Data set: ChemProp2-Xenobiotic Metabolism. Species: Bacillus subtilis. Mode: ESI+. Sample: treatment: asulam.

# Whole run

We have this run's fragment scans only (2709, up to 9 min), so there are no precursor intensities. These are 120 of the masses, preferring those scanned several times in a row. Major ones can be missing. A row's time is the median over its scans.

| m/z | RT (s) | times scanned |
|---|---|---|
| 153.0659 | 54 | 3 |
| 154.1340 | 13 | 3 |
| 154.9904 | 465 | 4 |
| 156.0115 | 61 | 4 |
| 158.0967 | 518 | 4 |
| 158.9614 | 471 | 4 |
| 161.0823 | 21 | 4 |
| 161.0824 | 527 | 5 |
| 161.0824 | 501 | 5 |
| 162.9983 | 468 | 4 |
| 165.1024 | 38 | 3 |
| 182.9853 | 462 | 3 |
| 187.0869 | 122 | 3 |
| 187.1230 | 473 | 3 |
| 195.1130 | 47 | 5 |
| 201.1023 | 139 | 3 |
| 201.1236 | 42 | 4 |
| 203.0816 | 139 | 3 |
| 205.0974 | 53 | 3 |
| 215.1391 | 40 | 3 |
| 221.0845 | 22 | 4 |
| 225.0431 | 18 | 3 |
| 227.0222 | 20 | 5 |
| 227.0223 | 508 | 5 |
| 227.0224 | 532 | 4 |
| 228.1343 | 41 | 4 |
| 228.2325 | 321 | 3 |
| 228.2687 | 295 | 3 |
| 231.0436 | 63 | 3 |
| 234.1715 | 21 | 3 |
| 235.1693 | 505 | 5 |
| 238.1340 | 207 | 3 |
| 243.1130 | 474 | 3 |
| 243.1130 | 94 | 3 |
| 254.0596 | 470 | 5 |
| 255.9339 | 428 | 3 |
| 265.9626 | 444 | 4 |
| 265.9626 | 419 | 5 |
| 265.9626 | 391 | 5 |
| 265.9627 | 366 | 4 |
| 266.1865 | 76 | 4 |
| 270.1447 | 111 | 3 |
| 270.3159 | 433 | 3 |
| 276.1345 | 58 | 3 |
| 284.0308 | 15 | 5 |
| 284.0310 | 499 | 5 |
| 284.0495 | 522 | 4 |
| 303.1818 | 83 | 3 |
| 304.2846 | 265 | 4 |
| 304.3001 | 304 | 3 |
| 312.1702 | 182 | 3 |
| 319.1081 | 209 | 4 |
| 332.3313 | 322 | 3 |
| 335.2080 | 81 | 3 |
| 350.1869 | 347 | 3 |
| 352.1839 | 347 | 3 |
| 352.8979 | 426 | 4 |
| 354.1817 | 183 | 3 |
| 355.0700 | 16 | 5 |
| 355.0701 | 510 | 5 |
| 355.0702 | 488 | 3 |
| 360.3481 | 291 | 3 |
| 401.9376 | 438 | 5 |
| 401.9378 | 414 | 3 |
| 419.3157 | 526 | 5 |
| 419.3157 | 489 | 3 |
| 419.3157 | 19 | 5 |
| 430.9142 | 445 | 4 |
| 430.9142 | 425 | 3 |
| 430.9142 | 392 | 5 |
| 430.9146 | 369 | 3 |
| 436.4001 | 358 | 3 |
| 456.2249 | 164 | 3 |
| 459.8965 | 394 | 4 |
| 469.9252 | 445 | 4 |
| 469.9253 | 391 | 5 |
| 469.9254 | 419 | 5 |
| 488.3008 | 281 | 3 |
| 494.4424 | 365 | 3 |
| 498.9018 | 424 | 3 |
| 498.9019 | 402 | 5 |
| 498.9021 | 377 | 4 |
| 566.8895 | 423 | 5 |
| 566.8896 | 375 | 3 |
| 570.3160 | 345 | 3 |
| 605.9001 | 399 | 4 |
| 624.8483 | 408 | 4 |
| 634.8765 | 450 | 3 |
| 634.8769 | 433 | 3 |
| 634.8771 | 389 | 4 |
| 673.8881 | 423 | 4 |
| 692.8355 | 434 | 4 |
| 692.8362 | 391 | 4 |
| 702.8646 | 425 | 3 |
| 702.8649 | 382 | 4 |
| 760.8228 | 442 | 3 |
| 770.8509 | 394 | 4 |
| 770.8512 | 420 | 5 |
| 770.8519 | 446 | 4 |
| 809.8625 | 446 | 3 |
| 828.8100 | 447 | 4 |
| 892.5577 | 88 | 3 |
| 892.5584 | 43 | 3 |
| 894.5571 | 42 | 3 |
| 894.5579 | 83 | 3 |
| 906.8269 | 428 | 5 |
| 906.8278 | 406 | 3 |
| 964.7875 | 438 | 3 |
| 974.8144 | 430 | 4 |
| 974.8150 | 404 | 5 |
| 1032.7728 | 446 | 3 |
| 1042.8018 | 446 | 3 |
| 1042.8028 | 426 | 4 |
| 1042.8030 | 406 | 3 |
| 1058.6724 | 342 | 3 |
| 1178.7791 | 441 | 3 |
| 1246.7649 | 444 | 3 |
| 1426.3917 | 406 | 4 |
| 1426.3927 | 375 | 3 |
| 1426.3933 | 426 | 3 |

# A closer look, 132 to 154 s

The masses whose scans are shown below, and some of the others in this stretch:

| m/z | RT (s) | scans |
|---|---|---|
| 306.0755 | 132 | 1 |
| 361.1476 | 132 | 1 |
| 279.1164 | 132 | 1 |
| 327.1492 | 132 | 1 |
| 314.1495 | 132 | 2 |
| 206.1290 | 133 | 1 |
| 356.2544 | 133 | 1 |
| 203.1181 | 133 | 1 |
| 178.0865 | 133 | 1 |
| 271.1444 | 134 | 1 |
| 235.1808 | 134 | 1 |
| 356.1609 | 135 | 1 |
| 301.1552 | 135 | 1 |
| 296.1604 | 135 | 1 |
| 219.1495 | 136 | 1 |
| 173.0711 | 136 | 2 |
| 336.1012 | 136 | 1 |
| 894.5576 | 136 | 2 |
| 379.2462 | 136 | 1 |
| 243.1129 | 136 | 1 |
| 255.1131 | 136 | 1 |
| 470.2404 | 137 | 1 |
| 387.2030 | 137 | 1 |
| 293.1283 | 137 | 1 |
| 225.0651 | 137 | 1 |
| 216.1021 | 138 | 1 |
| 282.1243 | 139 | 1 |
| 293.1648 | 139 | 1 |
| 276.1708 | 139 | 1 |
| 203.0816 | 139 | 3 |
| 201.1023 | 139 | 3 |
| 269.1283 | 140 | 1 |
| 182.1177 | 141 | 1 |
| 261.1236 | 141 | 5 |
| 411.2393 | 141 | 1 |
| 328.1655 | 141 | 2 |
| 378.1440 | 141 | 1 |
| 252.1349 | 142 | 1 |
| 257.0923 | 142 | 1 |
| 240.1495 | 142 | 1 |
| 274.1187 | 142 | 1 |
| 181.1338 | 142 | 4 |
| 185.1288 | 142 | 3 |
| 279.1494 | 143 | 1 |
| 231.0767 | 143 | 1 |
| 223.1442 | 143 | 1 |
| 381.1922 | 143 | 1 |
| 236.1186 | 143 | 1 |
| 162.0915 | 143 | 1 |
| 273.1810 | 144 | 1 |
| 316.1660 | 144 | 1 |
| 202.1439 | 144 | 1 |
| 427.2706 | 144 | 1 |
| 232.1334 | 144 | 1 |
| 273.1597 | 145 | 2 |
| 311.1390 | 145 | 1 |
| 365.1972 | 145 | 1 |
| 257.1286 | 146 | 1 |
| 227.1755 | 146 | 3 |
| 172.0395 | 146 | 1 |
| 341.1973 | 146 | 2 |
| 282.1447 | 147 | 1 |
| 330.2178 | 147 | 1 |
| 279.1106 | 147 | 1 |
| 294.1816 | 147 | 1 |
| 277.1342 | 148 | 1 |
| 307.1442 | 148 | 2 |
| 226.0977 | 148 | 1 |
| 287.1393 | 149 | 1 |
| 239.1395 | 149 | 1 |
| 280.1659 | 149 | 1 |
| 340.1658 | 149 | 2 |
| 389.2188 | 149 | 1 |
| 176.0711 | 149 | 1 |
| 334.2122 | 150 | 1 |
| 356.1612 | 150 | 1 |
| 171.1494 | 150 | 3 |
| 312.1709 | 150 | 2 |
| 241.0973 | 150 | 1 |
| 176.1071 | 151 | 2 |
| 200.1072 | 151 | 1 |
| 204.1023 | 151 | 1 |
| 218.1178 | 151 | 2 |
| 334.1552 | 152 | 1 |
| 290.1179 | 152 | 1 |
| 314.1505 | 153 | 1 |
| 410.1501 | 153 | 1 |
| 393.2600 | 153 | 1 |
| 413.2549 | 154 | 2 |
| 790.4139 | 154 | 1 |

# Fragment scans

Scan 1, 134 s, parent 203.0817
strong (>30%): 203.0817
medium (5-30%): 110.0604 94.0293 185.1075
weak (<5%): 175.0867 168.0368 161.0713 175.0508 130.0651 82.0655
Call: The ion is C11H11N2O2+. May be an in-source fragment. Estimated probability 0.98.
Fragment ions:
82.0655 = C5H8N+ (loss of C6H3NO2)
94.0293 = C5H4NO+ (loss of C6H7NO)
110.0604 = C6H8NO+ (loss of C5H3NO)
130.0651 = C9H8N+ (loss of C2H3NO2)
161.0713 = C9H9N2O+ (loss of C2H2O)
175.0508 = C9H7N2O2+ (loss of C2H4)
175.0867 = C10H11N2O+ (loss of CO)
203.0817 = C11H11N2O2+ precursor

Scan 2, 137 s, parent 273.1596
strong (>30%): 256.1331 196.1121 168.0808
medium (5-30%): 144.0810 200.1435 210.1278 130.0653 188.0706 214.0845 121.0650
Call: Likely formula C16H20N2O2 ([M+H]+, ion C16H21N2O2+). Estimated probability 0.91.
Fragment ions:
121.0650 = C8H9O+ (loss of C8H12N2O)
130.0653 = C9H8N+ (loss of C7H13NO2)
144.0810 = C10H10N+ (loss of C6H11NO2)
168.0808 = C12H10N+ (loss of C4H11NO2)
188.0706 = C11H10NO2+ (loss of C5H11N)
196.1121 = C14H14N+ (loss of C2H7NO2)
200.1435 = C14H18N+ (loss of C2H3NO2)
210.1278 = C15H16N+ (loss of CH5NO2)
256.1331 = C16H18NO2+ (loss of NH3)

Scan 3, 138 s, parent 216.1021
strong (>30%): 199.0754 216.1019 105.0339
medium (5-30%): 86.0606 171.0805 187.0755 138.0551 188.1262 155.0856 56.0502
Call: Likely formula C13H13NO2 ([M+H]+, ion C13H14NO2+). Estimated probability 0.81.
Fragment ions:
56.0502 = C3H6N+ (loss of C10H8O2)
86.0606 = C4H8NO+ (loss of C9H6O)
105.0339 = C7H5O+ (loss of C6H9NO)
138.0551 = C7H8NO2+ (loss of C6H6)
155.0856 = C12H11+ (loss of CH3NO2)
171.0805 = C12H11O+ (loss of CH3NO)
187.0755 = C12H11O2+ (loss of CH3N)
199.0754 = C13H11O2+ (loss of NH3)
216.1019 = C13H14NO2+ precursor

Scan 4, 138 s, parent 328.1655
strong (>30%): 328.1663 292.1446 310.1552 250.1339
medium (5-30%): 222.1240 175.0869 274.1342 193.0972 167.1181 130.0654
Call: Likely formula C18H21N3O3 ([M+H]+, ion C18H22N3O3+). Estimated probability 0.80.
Fragment ions:
130.0654 = C9H8N+ (loss of C9H14N2O3)
167.1181 = C9H15N2O+ (loss of C9H7NO2)
175.0869 = C10H11N2O+ (loss of C8H11NO2)
193.0972 = C10H13N2O2+ (loss of C8H9NO)
222.1240 = C11H16N3O2+ (loss of C7H6O)
250.1339 = C16H16N3+ (loss of C2H6O3)
274.1342 = C18H16N3+ (loss of 3 H2O)
292.1446 = C18H18N3O+ (loss of 2 H2O)
310.1552 = C18H20N3O2+ (loss of H2O)
328.1663 = C18H22N3O3+ precursor

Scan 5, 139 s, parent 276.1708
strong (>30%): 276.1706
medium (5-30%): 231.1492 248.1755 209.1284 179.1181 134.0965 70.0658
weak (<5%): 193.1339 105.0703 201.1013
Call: The ion is C15H22N3O2+. Estimated probability 1.00.
Fragment ions:
70.0658 = C4H8N+
105.0703 = C8H9+ (loss of C7H13N3O2)
134.0965 = C9H12N+ (loss of C6H10N2O2)
179.1181 = C10H15N2O+ (loss of C5H7NO)
193.1339 = C11H17N2O+ (loss of C4H5NO)
209.1284 = C11H17N2O2+ (loss of C4H5N)
231.1492 = C14H19N2O+ (loss of CH3NO)
248.1755 = C14H22N3O+ (loss of CO)
276.1706 = C15H22N3O2+ precursor

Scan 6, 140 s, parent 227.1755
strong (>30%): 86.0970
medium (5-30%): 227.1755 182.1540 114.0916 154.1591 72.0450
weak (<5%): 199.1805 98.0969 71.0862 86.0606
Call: The ion is C12H23N2O2+. Estimated probability 1.00.
Fragment ions:
72.0450 = C3H6NO+ (loss of C9H17NO)
86.0970 = C5H12N+ (loss of C7H11NO2)
114.0916 = C6H12NO+ (loss of C6H11NO)
154.1591 = C10H20N+ (loss of C2H3NO2)
182.1540 = C11H20NO+ (loss of CH3NO)
199.1805 = C11H23N2O+ (loss of CO)
227.1755 = C12H23N2O2+ precursor

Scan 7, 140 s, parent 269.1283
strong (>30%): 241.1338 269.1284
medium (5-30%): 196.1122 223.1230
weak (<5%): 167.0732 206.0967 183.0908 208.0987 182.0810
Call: The ion is C16H17N2O2+. Estimated probability 1.00.
Fragment ions:
196.1122 = C14H14N+ (loss of C2H3NO2)
223.1230 = C15H15N2+ (loss of CH2O2)
241.1338 = C15H17N2O+ (loss of CO)
269.1284 = C16H17N2O2+ precursor

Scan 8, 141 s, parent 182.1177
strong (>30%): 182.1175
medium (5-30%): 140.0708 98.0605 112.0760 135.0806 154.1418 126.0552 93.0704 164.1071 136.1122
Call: The ion is C10H16NO2+. Estimated probability 0.99.
Fragment ions:
93.0704 = C7H9+ (loss of C3H7NO2)
98.0605 = C5H8NO+ (loss of C5H8O)
112.0760 = C6H10NO+ (loss of C4H6O)
126.0552 = C6H8NO2+ (loss of C4H8)
135.0806 = C9H11O+ (loss of CH5NO)
136.1122 = C9H14N+ (loss of CH2O2)
140.0708 = C7H10NO2+ (loss of C3H6)
164.1071 = C10H14NO+ (loss of H2O)
182.1175 = C10H16NO2+ precursor

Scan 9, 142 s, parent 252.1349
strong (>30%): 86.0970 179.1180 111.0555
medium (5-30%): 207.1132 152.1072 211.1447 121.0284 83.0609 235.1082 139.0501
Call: Likely formula C12H17N3O3 ([M+H]+, ion C12H18N3O3+). Estimated probability 0.79.
Fragment ions:
83.0609 = C4H7N2+ (loss of C8H11NO3)
86.0970 = C5H12N+ (loss of C7H6N2O3)
111.0555 = C5H7N2O+ (loss of C7H11NO2)
121.0284 = C7H5O2+ (loss of C5H13N3O)
139.0501 = C6H7N2O2+ (loss of C6H11NO)
152.1072 = C9H14NO+ (loss of C3H4N2O2)
179.1180 = C10H15N2O+ (loss of C2H3NO2)
207.1132 = C11H15N2O2+ (loss of CH3NO)
235.1082 = C12H15N2O3+ (loss of NH3)

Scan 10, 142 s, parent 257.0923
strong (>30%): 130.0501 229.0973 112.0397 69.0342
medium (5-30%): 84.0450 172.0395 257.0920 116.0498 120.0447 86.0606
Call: The ion is C14H13N2O3+. Estimated probability 1.00.
Fragment ions:
69.0342 = C4H5O+ (loss of C10H8N2O2)
84.0450 = C4H6NO+ (loss of C10H7NO2)
86.0606 = C4H8NO+ (loss of C10H5NO2)
112.0397 = C5H6NO2+ (loss of C9H7NO)
116.0498 = C8H6N+ (loss of C6H7NO3)
120.0447 = C7H6NO+ (loss of C7H7NO2)
130.0501 = C5H8NO3+ (loss of C9H5N)
172.0395 = C10H6NO2+ (loss of C4H7NO)
229.0973 = C13H13N2O2+ (loss of CO)
257.0920 = C14H13N2O3+ precursor

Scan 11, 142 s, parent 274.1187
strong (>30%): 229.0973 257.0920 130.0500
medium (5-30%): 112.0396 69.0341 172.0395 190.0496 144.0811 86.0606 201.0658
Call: The ion is C14H16N3O3+. Estimated probability 0.99.
Fragment ions:
69.0341 = C4H5O+
86.0606 = C4H8NO+ (loss of C10H8N2O2)
112.0396 = C5H6NO2+ (loss of C9H10N2O)
130.0500 = C5H8NO3+ (loss of C9H8N2)
144.0811 = C10H10N+ (loss of C4H6N2O3)
172.0395 = C10H6NO2+ (loss of C4H10N2O)
190.0496 = C10H8NO3+ (loss of C4H8N2)
201.0658 = C11H9N2O2+ (loss of C3H7NO)
229.0973 = C13H13N2O2+ (loss of CH3NO)
257.0920 = C14H13N2O3+ (loss of NH3)

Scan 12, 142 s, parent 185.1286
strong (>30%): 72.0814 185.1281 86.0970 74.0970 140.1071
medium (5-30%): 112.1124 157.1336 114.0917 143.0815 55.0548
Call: The ion is C9H17N2O2+. Estimated probability 1.00. Class: Carboxylic acids and derivatives.
Fragment ions:
55.0548 = C4H7+ (loss of C5H10N2O2)
72.0814 = C4H10N+ (loss of C5H7NO2)
74.0970 = C4H12N+ (loss of C5H5NO2)
86.0970 = C5H12N+ (loss of C4H5NO2)
112.1124 = C7H14N+ (loss of C2H3NO2)
114.0917 = C6H12NO+ (loss of C3H5NO)
140.1071 = C8H14NO+ (loss of CH3NO)
143.0815 = C6H11N2O2+ (loss of C3H6)
157.1336 = C8H17N2O+ (loss of CO)
185.1281 = C9H17N2O2+ precursor
Candidates for C9H16N2O2 [M+H]+, with the chance of each:
3-methyl-6-(2-methylpropyl)piperazine-2,5-dione, CC(C)CC1NC(=O)C(C)NC1=O, p=16%
3-[(2S)-Butan-2-yl]-6-methylpiperazine-2,5-dione, CCC(C)C1NC(=O)C(C)NC1=O, p=8%
something else, p=76%

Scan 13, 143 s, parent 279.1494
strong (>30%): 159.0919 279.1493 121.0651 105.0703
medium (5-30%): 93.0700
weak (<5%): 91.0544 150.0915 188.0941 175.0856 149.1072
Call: Likely formula C18H18N2O ([M+H]+, ion C18H19N2O+). Estimated probability 0.76. Class: Quinolines and derivatives.
Fragment ions:
93.0700 = C7H9+ (loss of C11H10N2O)
105.0703 = C8H9+ (loss of C10H10N2O)
121.0651 = C8H9O+ (loss of C10H10N2)
159.0919 = C10H11N2+ (loss of C8H8O)
279.1493 = C18H19N2O+ precursor
Candidates for C18H18N2O [M+H]+, with the chance of each:
4-[2-(quinolin-2-ylmethylamino)ethyl]phenol, Oc1ccc(CCNCc2ccc3ccccc3n2)cc1, p=28%
4-[2-[(2-methylquinolin-4-yl)amino]ethyl]phenol, Cc1cc(NCCc2ccc(O)cc2)c2ccccc2n1, p=21%
something else, p=51%

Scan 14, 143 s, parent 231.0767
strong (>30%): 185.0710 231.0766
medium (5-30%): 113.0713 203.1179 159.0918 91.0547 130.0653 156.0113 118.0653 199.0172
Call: The ion is C12H11N2O3+. Estimated probability 0.98.
Fragment ions:
91.0547 = C7H7+ (loss of C5H4N2O3)
118.0653 = C8H8N+ (loss of C4H3NO3)
130.0653 = C9H8N+ (loss of C3H3NO3)
159.0918 = C10H11N2+ (loss of C2O3)
185.0710 = C11H9N2O+ (loss of CH2O2)
231.0766 = C12H11N2O3+ precursor

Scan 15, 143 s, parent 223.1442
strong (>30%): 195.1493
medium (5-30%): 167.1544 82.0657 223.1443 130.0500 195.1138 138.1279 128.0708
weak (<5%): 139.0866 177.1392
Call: The ion is C12H19N2O2+. Estimated probability 1.00. Class: Carboxylic acids and derivatives.
Fragment ions:
82.0657 = C5H8N+ (loss of C7H11NO2)
128.0708 = C6H10NO2+ (loss of C6H9N)
138.1279 = C9H16N+ (loss of C3H3NO2)
167.1544 = C10H19N2+ (loss of C2O2)
195.1138 = C10H15N2O2+ (loss of C2H4)
195.1493 = C11H19N2O+ (loss of CO)
223.1443 = C12H19N2O2+ precursor

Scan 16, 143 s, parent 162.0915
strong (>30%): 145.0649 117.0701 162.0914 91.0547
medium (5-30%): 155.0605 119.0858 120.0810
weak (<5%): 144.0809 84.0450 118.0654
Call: The ion is C10H12NO+. Estimated probability 0.99.
Fragment ions:
91.0547 = C7H7+ (loss of C3H5NO)
117.0701 = C9H9+ (loss of CH3NO)
119.0858 = C9H11+ (loss of HNCO)
120.0810 = C8H10N+ (loss of C2H2O)
144.0809 = C10H10N+ (loss of H2O)
145.0649 = C10H9O+ (loss of NH3)
162.0914 = C10H12NO+ precursor

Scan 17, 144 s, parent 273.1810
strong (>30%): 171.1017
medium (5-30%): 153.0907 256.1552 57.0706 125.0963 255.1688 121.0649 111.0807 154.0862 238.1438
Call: Tentative composition C13H25N2O4+. Estimated probability 0.77.
Fragment ions:
57.0706 = C4H9+
111.0807 = C7H11O+ (loss of C6H14N2O3)
121.0649 = C8H9O+
125.0963 = C8H13O+ (loss of C5H12N2O3)
153.0907 = C9H13O2+ (loss of C4H12N2O2)
154.0862 = C8H12NO2+ (loss of C5H13NO2)
171.1017 = C9H15O3+ (loss of C4H10N2O)
238.1438 = C13H20NO3+ (loss of H2O + NH3)
256.1552 = C13H22NO4+ (loss of NH3)

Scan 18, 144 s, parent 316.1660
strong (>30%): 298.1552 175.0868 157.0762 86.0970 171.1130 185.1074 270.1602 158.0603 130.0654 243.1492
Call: Level 2: C17H21N3O3 | [M+H]+ | C1(=O)NC(CC(C)C)C(=O)N2C1CC1(O)c3ccccc3NC21 Stereochemistry is not determined. (Indoles and derivatives).
Fragment ions:
86.0970 = C5H12N+
130.0654 = C9H8N+ (loss of C8H14N2O3)
157.0762 = C10H9N2+ (loss of C7H13NO3)
158.0603 = C10H8NO+ (loss of C7H14N2O2)
171.1130 = C8H15N2O2+ (loss of C9H7NO)
175.0868 = C10H11N2O+ (loss of C7H11NO2)
243.1492 = C15H19N2O+ (loss of C2H3NO2)
270.1602 = C16H20N3O+ (loss of CH2O2)
298.1552 = C17H20N3O2+ (loss of H2O)

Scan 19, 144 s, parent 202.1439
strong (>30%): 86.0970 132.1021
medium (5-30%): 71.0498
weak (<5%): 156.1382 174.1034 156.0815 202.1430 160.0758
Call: Likely formula C10H19NO3 ([M+H]+, ion C10H20NO3+). Estimated probability 1.00. Class: Carboxylic acids and derivatives.
Fragment ions:
71.0498 = C4H7O+ (loss of C6H13NO2)
86.0970 = C5H12N+ (loss of C5H8O3)
132.1021 = C6H14NO2+ (loss of C4H6O)
156.1382 = C9H18NO+ (loss of CH2O2)
202.1430 = C10H20NO3+ precursor

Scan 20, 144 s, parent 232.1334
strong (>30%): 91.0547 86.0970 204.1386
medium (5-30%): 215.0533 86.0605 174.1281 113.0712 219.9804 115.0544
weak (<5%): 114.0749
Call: The ion is C14H18NO2+. Estimated probability 0.99.
Fragment ions:
86.0605 = C4H8NO+ (loss of C10H10O)
86.0970 = C5H12N+ (loss of C9H6O2)
91.0547 = C7H7+ (loss of C7H11NO2)
115.0544 = C9H7+ (loss of C5H11NO2)
174.1281 = C12H16N+ (loss of C2H2O2)
204.1386 = C13H18NO+ (loss of CO)

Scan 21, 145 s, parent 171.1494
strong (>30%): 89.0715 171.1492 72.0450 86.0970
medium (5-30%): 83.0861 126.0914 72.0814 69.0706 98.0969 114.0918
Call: Likely formula C9H18N2O ([M+H]+, ion C9H19N2O+). Estimated probability 0.93.
Fragment ions:
69.0706 = C5H9+ (loss of C4H10N2O)
72.0450 = C3H6NO+ (loss of C6H13N)
72.0814 = C4H10N+ (loss of C5H9NO)
83.0861 = C6H11+ (loss of C3H8N2O)
86.0970 = C5H12N+ (loss of C4H7NO)
89.0715 = C3H9N2O+ (loss of C6H10)
98.0969 = C6H12N+ (loss of C3H7NO)
114.0918 = C6H12NO+ (loss of C3H7N)
126.0914 = C7H12NO+ (loss of C2H7N)
171.1492 = C9H19N2O+ precursor
Candidates for C9H18N2O [M+H]+, with the chance of each:
3-Cyclohexyl-1,1-dimethylurea, CN(C)C(=O)NC1CCCCC1, p=23%
something else, p=77%

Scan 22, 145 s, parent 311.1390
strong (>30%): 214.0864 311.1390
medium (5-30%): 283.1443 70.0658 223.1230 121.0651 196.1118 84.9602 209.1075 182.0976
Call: Tentative composition C18H19N2O3+. This ion alone may not settle the call. Estimated probability 0.62.
Fragment ions:
70.0658 = C4H8N+
121.0651 = C8H9O+ (loss of C10H10N2O2)
182.0976 = C13H12N+ (loss of C5H7NO3)
196.1118 = C14H14N+ (loss of C4H5NO3)
209.1075 = C14H13N2+ (loss of C4H6O3)
214.0864 = C13H12NO2+ (loss of C5H7NO)
223.1230 = C15H15N2+ (loss of C3H4O3)
283.1443 = C17H19N2O2+ (loss of CO)
311.1390 = C18H19N2O3+ precursor

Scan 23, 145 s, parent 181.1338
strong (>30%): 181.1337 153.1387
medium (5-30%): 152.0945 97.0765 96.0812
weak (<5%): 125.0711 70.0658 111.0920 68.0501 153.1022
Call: The ion is C10H17N2O+. Estimated probability 1.00. Class: Carboxylic acids and derivatives.
Fragment ions:
68.0501 = C4H6N+ (loss of C6H11NO)
70.0658 = C4H8N+ (loss of C6H9NO)
96.0812 = C6H10N+ (loss of C4H7NO)
97.0765 = C5H9N2+ (loss of C5H8O)
111.0920 = C6H11N2+ (loss of C4H6O)
125.0711 = C6H9N2O+ (loss of C4H8)
152.0945 = C8H12N2O+•
153.1022 = C8H13N2O+ (loss of C2H4)
153.1387 = C9H17N2+ (loss of CO)
181.1337 = C10H17N2O+ precursor

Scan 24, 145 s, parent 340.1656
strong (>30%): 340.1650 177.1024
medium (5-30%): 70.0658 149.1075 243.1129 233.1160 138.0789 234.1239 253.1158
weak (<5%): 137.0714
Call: The ion is C19H22N3O3+. Estimated probability 0.96.
Fragment ions:
70.0658 = C4H8N+
137.0714 = C7H9N2O+
138.0789 = C7H10N2O+•
149.1075 = C9H13N2+ (loss of C10H9NO3)
177.1024 = C10H13N2O+ (loss of C9H9NO2)
233.1160 = C12H15N3O2+•
234.1239 = C12H16N3O2+ (loss of C7H6O)
243.1129 = C14H15N2O2+ (loss of C5H7NO)
340.1650 = C19H22N3O3+ precursor

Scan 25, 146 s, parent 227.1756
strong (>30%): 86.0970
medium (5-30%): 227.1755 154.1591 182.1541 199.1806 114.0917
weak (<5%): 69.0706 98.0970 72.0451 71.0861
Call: The ion is C12H23N2O2+. Estimated probability 1.00. Class: Carboxylic acids and derivatives.
Fragment ions:
69.0706 = C5H9+ (loss of C7H14N2O2)
86.0970 = C5H12N+ (loss of C7H11NO2)
114.0917 = C6H12NO+ (loss of C6H11NO)
154.1591 = C10H20N+ (loss of C2H3NO2)
182.1541 = C11H20NO+ (loss of CH3NO)
199.1806 = C11H23N2O+ (loss of CO)
227.1755 = C12H23N2O2+ precursor

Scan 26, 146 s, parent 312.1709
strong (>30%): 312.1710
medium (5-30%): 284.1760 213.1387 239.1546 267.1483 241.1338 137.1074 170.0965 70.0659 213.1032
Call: The ion is C18H22N3O2+. Estimated probability 0.98.
Fragment ions:
70.0659 = C4H8N+
137.1074 = C8H13N2+ (loss of C10H9NO2)
170.0965 = C12H12N+ (loss of C6H10N2O2)
213.1032 = C13H13N2O+ (loss of C5H9NO)
213.1387 = C14H17N2+ (loss of C4H5NO2)
239.1546 = C16H19N2+ (loss of C2H3NO2)
241.1338 = C15H17N2O+ (loss of C3H5NO)
284.1760 = C17H22N3O+ (loss of CO)
312.1710 = C18H22N3O2+ precursor

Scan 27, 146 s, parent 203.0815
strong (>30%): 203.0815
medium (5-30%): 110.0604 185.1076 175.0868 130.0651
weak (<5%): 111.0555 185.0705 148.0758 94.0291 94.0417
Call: The ion is C11H11N2O2+. May be an in-source fragment. Estimated probability 0.98.
Fragment ions:
94.0291 = C5H4NO+ (loss of C6H7NO)
94.0417 = C6H6O+•
110.0604 = C6H8NO+ (loss of C5H3NO)
111.0555 = C5H7N2O+ (loss of C6H4O)
130.0651 = C9H8N+ (loss of C2H3NO2)
148.0758 = C9H10NO+ (loss of C2HNO)
175.0868 = C10H11N2O+ (loss of CO)
185.0705 = C11H9N2O+ (loss of H2O)
203.0815 = C11H11N2O2+ precursor

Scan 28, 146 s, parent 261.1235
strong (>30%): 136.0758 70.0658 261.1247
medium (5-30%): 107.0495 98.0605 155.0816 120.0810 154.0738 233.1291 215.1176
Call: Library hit: cyclo(tyrosyl-prolyl); C14H16N2O3; [M+H]+; O=C1C(Cc2ccc(O)cc2)N=C(O)C2CCCN12. Compound class: Organic acids and derivatives > Carboxylic acids and derivatives.
Fragment ions:
70.0658 = C4H8N+ pyrrolinium (proline/pyrrolidine immonium)
98.0605 = C5H8NO+ (loss of C9H9NO2)
107.0495 = C7H7O+ hydroxybenzyl
136.0758 = C8H10NO+ tyrosine immonium
155.0816 = C7H11N2O2+ (loss of C7H6O)
233.1291 = C13H17N2O2+ (loss of CO)
261.1247 = C14H17N2O3+ precursor

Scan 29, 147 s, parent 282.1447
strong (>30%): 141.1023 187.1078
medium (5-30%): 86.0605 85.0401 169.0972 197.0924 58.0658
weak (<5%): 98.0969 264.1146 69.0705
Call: Likely formula C13H19N3O4 ([M+H]+, ion C13H20N3O4+). Estimated probability 0.89.
Fragment ions:
58.0658 = C3H8N+
85.0401 = C3H5N2O+ (loss of C10H15NO3)
86.0605 = C4H8NO+ (loss of C9H12N2O3)
98.0969 = C6H12N+ (loss of C7H8N2O4)
141.1023 = C7H13N2O+ (loss of C6H7NO3)
169.0972 = C8H13N2O2+ (loss of C5H7NO2)
187.1078 = C8H15N2O3+ (loss of C5H5NO)
197.0924 = C9H13N2O3+ (loss of C4H7NO)
Candidates for C13H19N3O4 [M+H]+, with the chance of each:
CC(C)CC1NC(=O)N(CC(=O)N2CCCC2=O)C1=O (in silico), p=16%
something else, p=84%

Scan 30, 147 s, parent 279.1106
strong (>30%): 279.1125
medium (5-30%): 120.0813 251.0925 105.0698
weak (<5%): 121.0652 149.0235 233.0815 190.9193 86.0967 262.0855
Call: The ion is C15H16N2NaO2+. This ion alone may not settle the call. Estimated probability 0.97.
Fragment ions:
86.0967 = C5H12N+ (loss of C10H4NNaO2)
105.0698 = C8H9+ (loss of C7H7N2NaO2)
120.0813 = C8H10N+ (loss of C7H6NNaO2)
121.0652 = C8H9O+ (loss of C7H7N2NaO)
233.0815 = C14H12NNaO+•
251.0925 = C14H14NNaO2+•
279.1125 = C15H16N2NaO2+ precursor

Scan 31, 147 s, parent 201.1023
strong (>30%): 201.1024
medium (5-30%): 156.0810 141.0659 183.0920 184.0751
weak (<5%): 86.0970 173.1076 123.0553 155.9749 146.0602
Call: The ion is C12H13N2O+. Estimated probability 0.98.
Fragment ions:
123.0553 = C6H7N2O+ (loss of C6H6)
146.0602 = C9H8NO+ (loss of C3H5N)
156.0810 = C11H10N+ (loss of CH3NO)
173.1076 = C11H13N2+ (loss of CO)
183.0920 = C12H11N2+ (loss of H2O)
184.0751 = C12H10NO+ (loss of NH3)
201.1024 = C12H13N2O+ precursor

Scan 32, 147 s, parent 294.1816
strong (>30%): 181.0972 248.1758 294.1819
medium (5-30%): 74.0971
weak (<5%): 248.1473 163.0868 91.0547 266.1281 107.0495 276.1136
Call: Likely formula C15H23N3O3 ([M+H]+, ion C15H24N3O3+). Estimated probability 0.83.
Fragment ions:
74.0971 = C4H12N+
181.0972 = C9H13N2O2+ (loss of C6H11NO)
248.1758 = C14H22N3O+ (loss of CH2O2)
294.1819 = C15H24N3O3+ precursor

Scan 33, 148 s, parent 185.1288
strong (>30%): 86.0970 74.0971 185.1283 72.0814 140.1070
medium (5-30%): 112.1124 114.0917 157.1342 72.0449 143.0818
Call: The ion is C9H17N2O2+. Estimated probability 1.00. Class: Carboxylic acids and derivatives.
Fragment ions:
72.0449 = C3H6NO+ (loss of C6H11NO)
72.0814 = C4H10N+ (loss of C5H7NO2)
74.0971 = C4H12N+ (loss of C5H5NO2)
86.0970 = C5H12N+ (loss of C4H5NO2)
112.1124 = C7H14N+ (loss of C2H3NO2)
114.0917 = C6H12NO+ (loss of C3H5NO)
140.1070 = C8H14NO+ (loss of CH3NO)
143.0818 = C6H11N2O2+ (loss of C3H6)
157.1342 = C8H17N2O+ (loss of CO)
185.1283 = C9H17N2O2+ precursor
Candidates for C9H16N2O2 [M+H]+, with the chance of each:
3-methyl-6-(2-methylpropyl)piperazine-2,5-dione, CC(C)CC1NC(=O)C(C)NC1=O, p=16%
3-[(2S)-Butan-2-yl]-6-methylpiperazine-2,5-dione, CCC(C)C1NC(=O)C(C)NC1=O, p=8%
something else, p=76%

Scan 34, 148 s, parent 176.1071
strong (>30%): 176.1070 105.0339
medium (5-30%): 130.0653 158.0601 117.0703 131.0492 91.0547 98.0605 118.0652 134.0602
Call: The ion is C11H14NO+. Estimated probability 0.97.
Fragment ions:
91.0547 = C7H7+ (loss of C4H7NO)
98.0605 = C5H8NO+ (loss of C6H6)
105.0339 = C7H5O+ (loss of C4H9N)
117.0703 = C9H9+ (loss of C2H5NO)
118.0652 = C8H8N+ (loss of C3H6O)
130.0653 = C9H8N+ (loss of C2H6O)
131.0492 = C9H7O+ (loss of C2H7N)
134.0602 = C8H8NO+ (loss of C3H6)
176.1070 = C11H14NO+ precursor

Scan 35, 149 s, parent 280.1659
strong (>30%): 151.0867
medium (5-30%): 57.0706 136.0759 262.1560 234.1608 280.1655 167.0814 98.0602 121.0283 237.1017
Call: The ion is C14H22N3O3+. Estimated probability 0.99.
Fragment ions:
57.0706 = C4H9+
98.0602 = C5H8NO+ (loss of C9H14N2O2)
121.0283 = C7H5O2+ (loss of C7H17N3O)
136.0759 = C8H10NO+ (loss of C6H12N2O2)
151.0867 = C8H11N2O+ (loss of C6H11NO2)
167.0814 = C8H11N2O2+ (loss of C6H11NO)
234.1608 = C13H20N3O+ (loss of CH2O2)
262.1560 = C14H20N3O2+ (loss of H2O)
280.1655 = C14H22N3O3+ precursor

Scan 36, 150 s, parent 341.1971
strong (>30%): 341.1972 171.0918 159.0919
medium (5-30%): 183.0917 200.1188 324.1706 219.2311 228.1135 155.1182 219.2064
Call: Likely formula C19H24N4O2 ([M+H]+, ion C19H25N4O2+). Estimated probability 0.85.
Fragment ions:
155.1182 = C8H15N2O+ (loss of C11H10N2O)
159.0919 = C10H11N2+ (loss of C9H14N2O2)
171.0918 = C11H11N2+ (loss of C8H14N2O2)
183.0917 = C12H11N2+ (loss of C7H14N2O2)
200.1188 = C12H14N3+ (loss of C7H11NO2)
228.1135 = C13H14N3O+ (loss of C6H11NO)
324.1706 = C19H22N3O2+ (loss of NH3)
341.1972 = C19H25N4O2+ precursor

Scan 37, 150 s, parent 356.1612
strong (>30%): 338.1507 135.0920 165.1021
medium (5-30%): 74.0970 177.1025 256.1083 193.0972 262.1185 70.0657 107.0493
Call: Tentative composition C19H22N3O4+. This ion alone may not settle the call. Estimated probability 0.76.
Fragment ions:
70.0657 = C4H8N+
74.0970 = C4H12N+
107.0493 = C7H7O+
135.0920 = C8H11N2+
165.1021 = C9H13N2O+ (loss of C10H9NO3)
177.1025 = C10H13N2O+ (loss of C9H9NO3)
193.0972 = C10H13N2O2+ (loss of C9H9NO2)
256.1083 = C14H14N3O2+ (loss of C5H8O2)
262.1185 = C13H16N3O3+ (loss of C6H6O)
338.1507 = C19H20N3O3+ (loss of H2O)

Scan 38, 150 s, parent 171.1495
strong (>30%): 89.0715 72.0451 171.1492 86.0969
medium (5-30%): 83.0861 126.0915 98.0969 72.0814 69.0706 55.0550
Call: Likely formula C9H18N2O ([M+H]+, ion C9H19N2O+). Estimated probability 0.92.
Fragment ions:
55.0550 = C4H7+ (loss of C5H12N2O)
69.0706 = C5H9+ (loss of C4H10N2O)
72.0451 = C3H6NO+ (loss of C6H13N)
72.0814 = C4H10N+ (loss of C5H9NO)
83.0861 = C6H11+ (loss of C3H8N2O)
86.0969 = C5H12N+ (loss of C4H7NO)
89.0715 = C3H9N2O+ (loss of C6H10)
98.0969 = C6H12N+ (loss of C3H7NO)
126.0915 = C7H12NO+ (loss of C2H7N)
171.1492 = C9H19N2O+ precursor
Candidates for C9H18N2O [M+H]+, with the chance of each:
3-Cyclohexyl-1,1-dimethylurea, CN(C)C(=O)NC1CCCCC1, p=23%
something else, p=77%

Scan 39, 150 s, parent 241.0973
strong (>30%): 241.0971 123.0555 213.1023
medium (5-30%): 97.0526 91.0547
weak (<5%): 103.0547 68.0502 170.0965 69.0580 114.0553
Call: The ion is C14H13N2O2+. Estimated probability 0.98.
Fragment ions:
68.0502 = C4H6N+ (loss of C10H7NO2)
91.0547 = C7H7+ (loss of C7H6N2O2)
103.0547 = C8H7+ (loss of C6H6N2O2)
114.0553 = C5H8NO2+ (loss of C9H5N)
123.0555 = C6H7N2O+ (loss of C8H6O)
170.0965 = C12H12N+ (loss of C2HNO2)
213.1023 = C13H13N2O+ (loss of CO)
241.0971 = C14H13N2O2+ precursor

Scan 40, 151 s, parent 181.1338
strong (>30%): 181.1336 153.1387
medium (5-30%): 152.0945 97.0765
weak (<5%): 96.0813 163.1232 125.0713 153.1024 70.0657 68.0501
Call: The ion is C10H17N2O+. Estimated probability 1.00. Class: Carboxylic acids and derivatives.
Fragment ions:
68.0501 = C4H6N+ (loss of C6H11NO)
70.0657 = C4H8N+ (loss of C6H9NO)
96.0813 = C6H10N+ (loss of C4H7NO)
97.0765 = C5H9N2+ (loss of C5H8O)
125.0713 = C6H9N2O+ (loss of C4H8)
152.0945 = C8H12N2O+•
153.1024 = C8H13N2O+ (loss of C2H4)
153.1387 = C9H17N2+ (loss of CO)
163.1232 = C10H15N2+ (loss of H2O)
181.1336 = C10H17N2O+ precursor

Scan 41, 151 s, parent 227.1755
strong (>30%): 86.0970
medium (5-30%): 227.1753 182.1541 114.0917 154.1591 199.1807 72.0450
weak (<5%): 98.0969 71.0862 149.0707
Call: The ion is C12H23N2O2+. Estimated probability 1.00. Class: Carboxylic acids and derivatives.
Fragment ions:
72.0450 = C3H6NO+ (loss of C9H17NO)
86.0970 = C5H12N+ (loss of C7H11NO2)
114.0917 = C6H12NO+ (loss of C6H11NO)
154.1591 = C10H20N+ (loss of C2H3NO2)
182.1541 = C11H20NO+ (loss of CH3NO)
199.1807 = C11H23N2O+ (loss of CO)
227.1753 = C12H23N2O2+ precursor

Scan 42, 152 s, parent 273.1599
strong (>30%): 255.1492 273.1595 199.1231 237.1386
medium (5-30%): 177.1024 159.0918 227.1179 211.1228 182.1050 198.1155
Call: Likely formula C16H20N2O2 ([M+H]+, ion C16H21N2O2+). Estimated probability 0.99.
Fragment ions:
159.0918 = C10H11N2+ (loss of C6H10O2)
177.1024 = C10H13N2O+ (loss of C6H8O)
199.1231 = C13H15N2+ (loss of C3H6O2)
211.1228 = C14H15N2+ (loss of C2H6O2)
227.1179 = C14H15N2O+ (loss of C2H6O)
237.1386 = C16H17N2+ (loss of 2 H2O)
255.1492 = C16H19N2O+ (loss of H2O)
273.1595 = C16H21N2O2+ precursor

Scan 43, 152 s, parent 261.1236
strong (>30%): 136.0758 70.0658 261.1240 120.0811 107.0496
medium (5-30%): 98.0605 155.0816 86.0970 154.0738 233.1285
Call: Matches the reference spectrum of cyclo(tyrosyl-prolyl). Formula C14H16N2O3, ion [M+H]+, structure O=C1C(Cc2ccc(O)cc2)N=C(O)C2CCCN12.
Fragment ions:
70.0658 = C4H8N+ pyrrolinium (proline/pyrrolidine immonium)
98.0605 = C5H8NO+ (loss of C9H9NO2)
107.0496 = C7H7O+ hydroxybenzyl
136.0758 = C8H10NO+ tyrosine immonium
155.0816 = C7H11N2O2+ (loss of C7H6O)
233.1285 = C13H17N2O2+ (loss of CO)
261.1240 = C14H17N2O3+ precursor

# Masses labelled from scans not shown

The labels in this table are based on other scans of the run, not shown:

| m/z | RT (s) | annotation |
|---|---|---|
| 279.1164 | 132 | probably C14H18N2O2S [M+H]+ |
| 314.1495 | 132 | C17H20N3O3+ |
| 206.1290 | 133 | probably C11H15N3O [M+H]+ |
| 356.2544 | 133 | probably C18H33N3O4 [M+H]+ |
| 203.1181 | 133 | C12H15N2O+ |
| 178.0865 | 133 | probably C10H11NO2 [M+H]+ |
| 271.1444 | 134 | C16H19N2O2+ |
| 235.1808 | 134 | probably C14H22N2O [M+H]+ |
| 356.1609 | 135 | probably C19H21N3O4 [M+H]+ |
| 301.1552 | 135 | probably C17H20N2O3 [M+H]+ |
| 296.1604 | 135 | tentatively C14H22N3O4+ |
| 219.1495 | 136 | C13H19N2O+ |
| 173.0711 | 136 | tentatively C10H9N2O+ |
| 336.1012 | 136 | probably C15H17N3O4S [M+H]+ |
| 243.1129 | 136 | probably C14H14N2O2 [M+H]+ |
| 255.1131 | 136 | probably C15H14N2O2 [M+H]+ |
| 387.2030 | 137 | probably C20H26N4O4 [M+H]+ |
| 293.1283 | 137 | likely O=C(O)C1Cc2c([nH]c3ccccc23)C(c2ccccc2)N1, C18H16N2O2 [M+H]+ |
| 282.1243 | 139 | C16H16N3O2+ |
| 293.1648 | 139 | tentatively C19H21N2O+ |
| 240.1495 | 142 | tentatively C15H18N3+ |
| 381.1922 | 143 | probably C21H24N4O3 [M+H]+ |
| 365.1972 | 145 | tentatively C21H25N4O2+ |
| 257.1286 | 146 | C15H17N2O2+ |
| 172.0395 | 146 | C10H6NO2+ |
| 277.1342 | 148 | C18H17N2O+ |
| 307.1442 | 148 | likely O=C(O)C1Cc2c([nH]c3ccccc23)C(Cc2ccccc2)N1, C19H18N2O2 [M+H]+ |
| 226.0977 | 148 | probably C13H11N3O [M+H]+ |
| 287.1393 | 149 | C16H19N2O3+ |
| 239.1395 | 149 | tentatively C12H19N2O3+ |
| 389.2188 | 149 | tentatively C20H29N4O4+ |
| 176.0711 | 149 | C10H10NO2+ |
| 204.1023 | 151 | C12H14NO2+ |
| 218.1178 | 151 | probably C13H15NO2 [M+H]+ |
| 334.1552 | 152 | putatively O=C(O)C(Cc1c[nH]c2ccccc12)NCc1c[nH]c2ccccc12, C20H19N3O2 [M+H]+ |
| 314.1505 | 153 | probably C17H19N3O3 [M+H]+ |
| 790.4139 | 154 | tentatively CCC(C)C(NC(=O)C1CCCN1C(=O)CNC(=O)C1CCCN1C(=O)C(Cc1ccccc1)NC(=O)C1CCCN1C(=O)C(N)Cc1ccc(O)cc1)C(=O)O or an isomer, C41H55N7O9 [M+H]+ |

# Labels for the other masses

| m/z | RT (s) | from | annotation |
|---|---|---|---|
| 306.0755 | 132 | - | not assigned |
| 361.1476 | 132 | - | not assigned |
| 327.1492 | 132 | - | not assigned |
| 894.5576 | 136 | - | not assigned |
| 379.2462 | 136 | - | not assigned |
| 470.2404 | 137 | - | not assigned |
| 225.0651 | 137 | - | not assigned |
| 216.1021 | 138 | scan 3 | probably C13H13NO2 [M+H]+ |
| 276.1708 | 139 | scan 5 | C15H22N3O2+ |
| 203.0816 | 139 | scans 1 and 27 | C11H11N2O2+ |
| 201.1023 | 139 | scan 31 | C12H13N2O+ |
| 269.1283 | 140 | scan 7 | C16H17N2O2+ |
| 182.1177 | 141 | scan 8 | C10H16NO2+ |
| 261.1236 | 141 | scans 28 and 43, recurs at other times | putatively cyclo(tyrosyl-prolyl), C14H16N2O3 [M+H]+ (perhaps background, or a peak's tail) |
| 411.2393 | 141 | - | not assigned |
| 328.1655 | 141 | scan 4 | probably C18H21N3O3 [M+H]+ |
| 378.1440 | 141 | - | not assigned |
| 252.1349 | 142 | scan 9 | probably C12H17N3O3 [M+H]+ |
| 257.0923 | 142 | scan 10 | C14H13N2O3+ |
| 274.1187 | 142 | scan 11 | C14H16N3O3+ |
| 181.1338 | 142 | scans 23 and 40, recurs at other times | C10H17N2O+ (perhaps background, or a peak's tail) |
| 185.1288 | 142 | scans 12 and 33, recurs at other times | C9H17N2O2+ (perhaps background, or a peak's tail) |
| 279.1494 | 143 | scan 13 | probably C18H18N2O [M+H]+ |
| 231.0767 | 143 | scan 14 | C12H11N2O3+ |
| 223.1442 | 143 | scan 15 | C12H19N2O2+ |
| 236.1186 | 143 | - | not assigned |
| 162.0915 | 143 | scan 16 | C10H12NO+ |
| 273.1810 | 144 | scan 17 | tentatively C13H25N2O4+ |
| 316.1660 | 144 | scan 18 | putatively CC(C)CC1NC(=O)C2CC3(O)c4ccccc4NC3N2C1=O or an isomer, C17H21N3O3 [M+H]+ |
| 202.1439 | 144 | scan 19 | probably C10H19NO3 [M+H]+ |
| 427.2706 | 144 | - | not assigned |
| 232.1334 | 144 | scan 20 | C14H18NO2+ |
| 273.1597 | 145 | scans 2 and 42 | probably C16H20N2O2 [M+H]+ |
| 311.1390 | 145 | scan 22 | tentatively C18H19N2O3+ |
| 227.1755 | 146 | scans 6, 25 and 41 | C12H23N2O2+ |
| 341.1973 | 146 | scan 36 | probably C19H24N4O2 [M+H]+ |
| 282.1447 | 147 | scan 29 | probably C13H19N3O4 [M+H]+ |
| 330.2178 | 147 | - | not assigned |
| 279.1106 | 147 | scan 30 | probably C15H16N2NaO2+ |
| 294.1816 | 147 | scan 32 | probably C15H23N3O3 [M+H]+ |
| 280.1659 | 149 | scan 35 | C14H22N3O3+ |
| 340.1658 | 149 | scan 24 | C19H22N3O3+ |
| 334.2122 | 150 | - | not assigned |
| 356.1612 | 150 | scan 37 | tentatively C19H22N3O4+ |
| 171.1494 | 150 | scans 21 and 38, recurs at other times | probably C9H18N2O [M+H]+ (perhaps background, or a peak's tail) |
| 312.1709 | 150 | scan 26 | C18H22N3O2+ |
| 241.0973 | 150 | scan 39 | C14H13N2O2+ |
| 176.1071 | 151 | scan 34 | C11H14NO+ |
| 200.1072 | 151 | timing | probably [M+H-H2O]+ of the molecule that gives 218.1178 (C13H15NO2) |
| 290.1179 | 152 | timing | probably [M+H-NH3]+ of the molecule that gives 307.1442 (likely O=C(O)C1Cc2c([nH]c3ccccc23)C(Cc2ccccc2)N1) |
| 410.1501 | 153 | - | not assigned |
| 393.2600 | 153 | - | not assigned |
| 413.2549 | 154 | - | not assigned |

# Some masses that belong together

- At 148 s, 2 masses probably come from one molecule, likely O=C(O)C1Cc2c([nH]c3ccccc23)C(Cc2ccccc2)N1 (C19H18N2O2): 307.1442 [M+H]+ and 290.1179 [M+H-NH3]+.
- At 151 s, 2 masses probably come from one molecule, C13H15NO2: 218.1178 [M+H]+ and 200.1072 [M+H-H2O]+.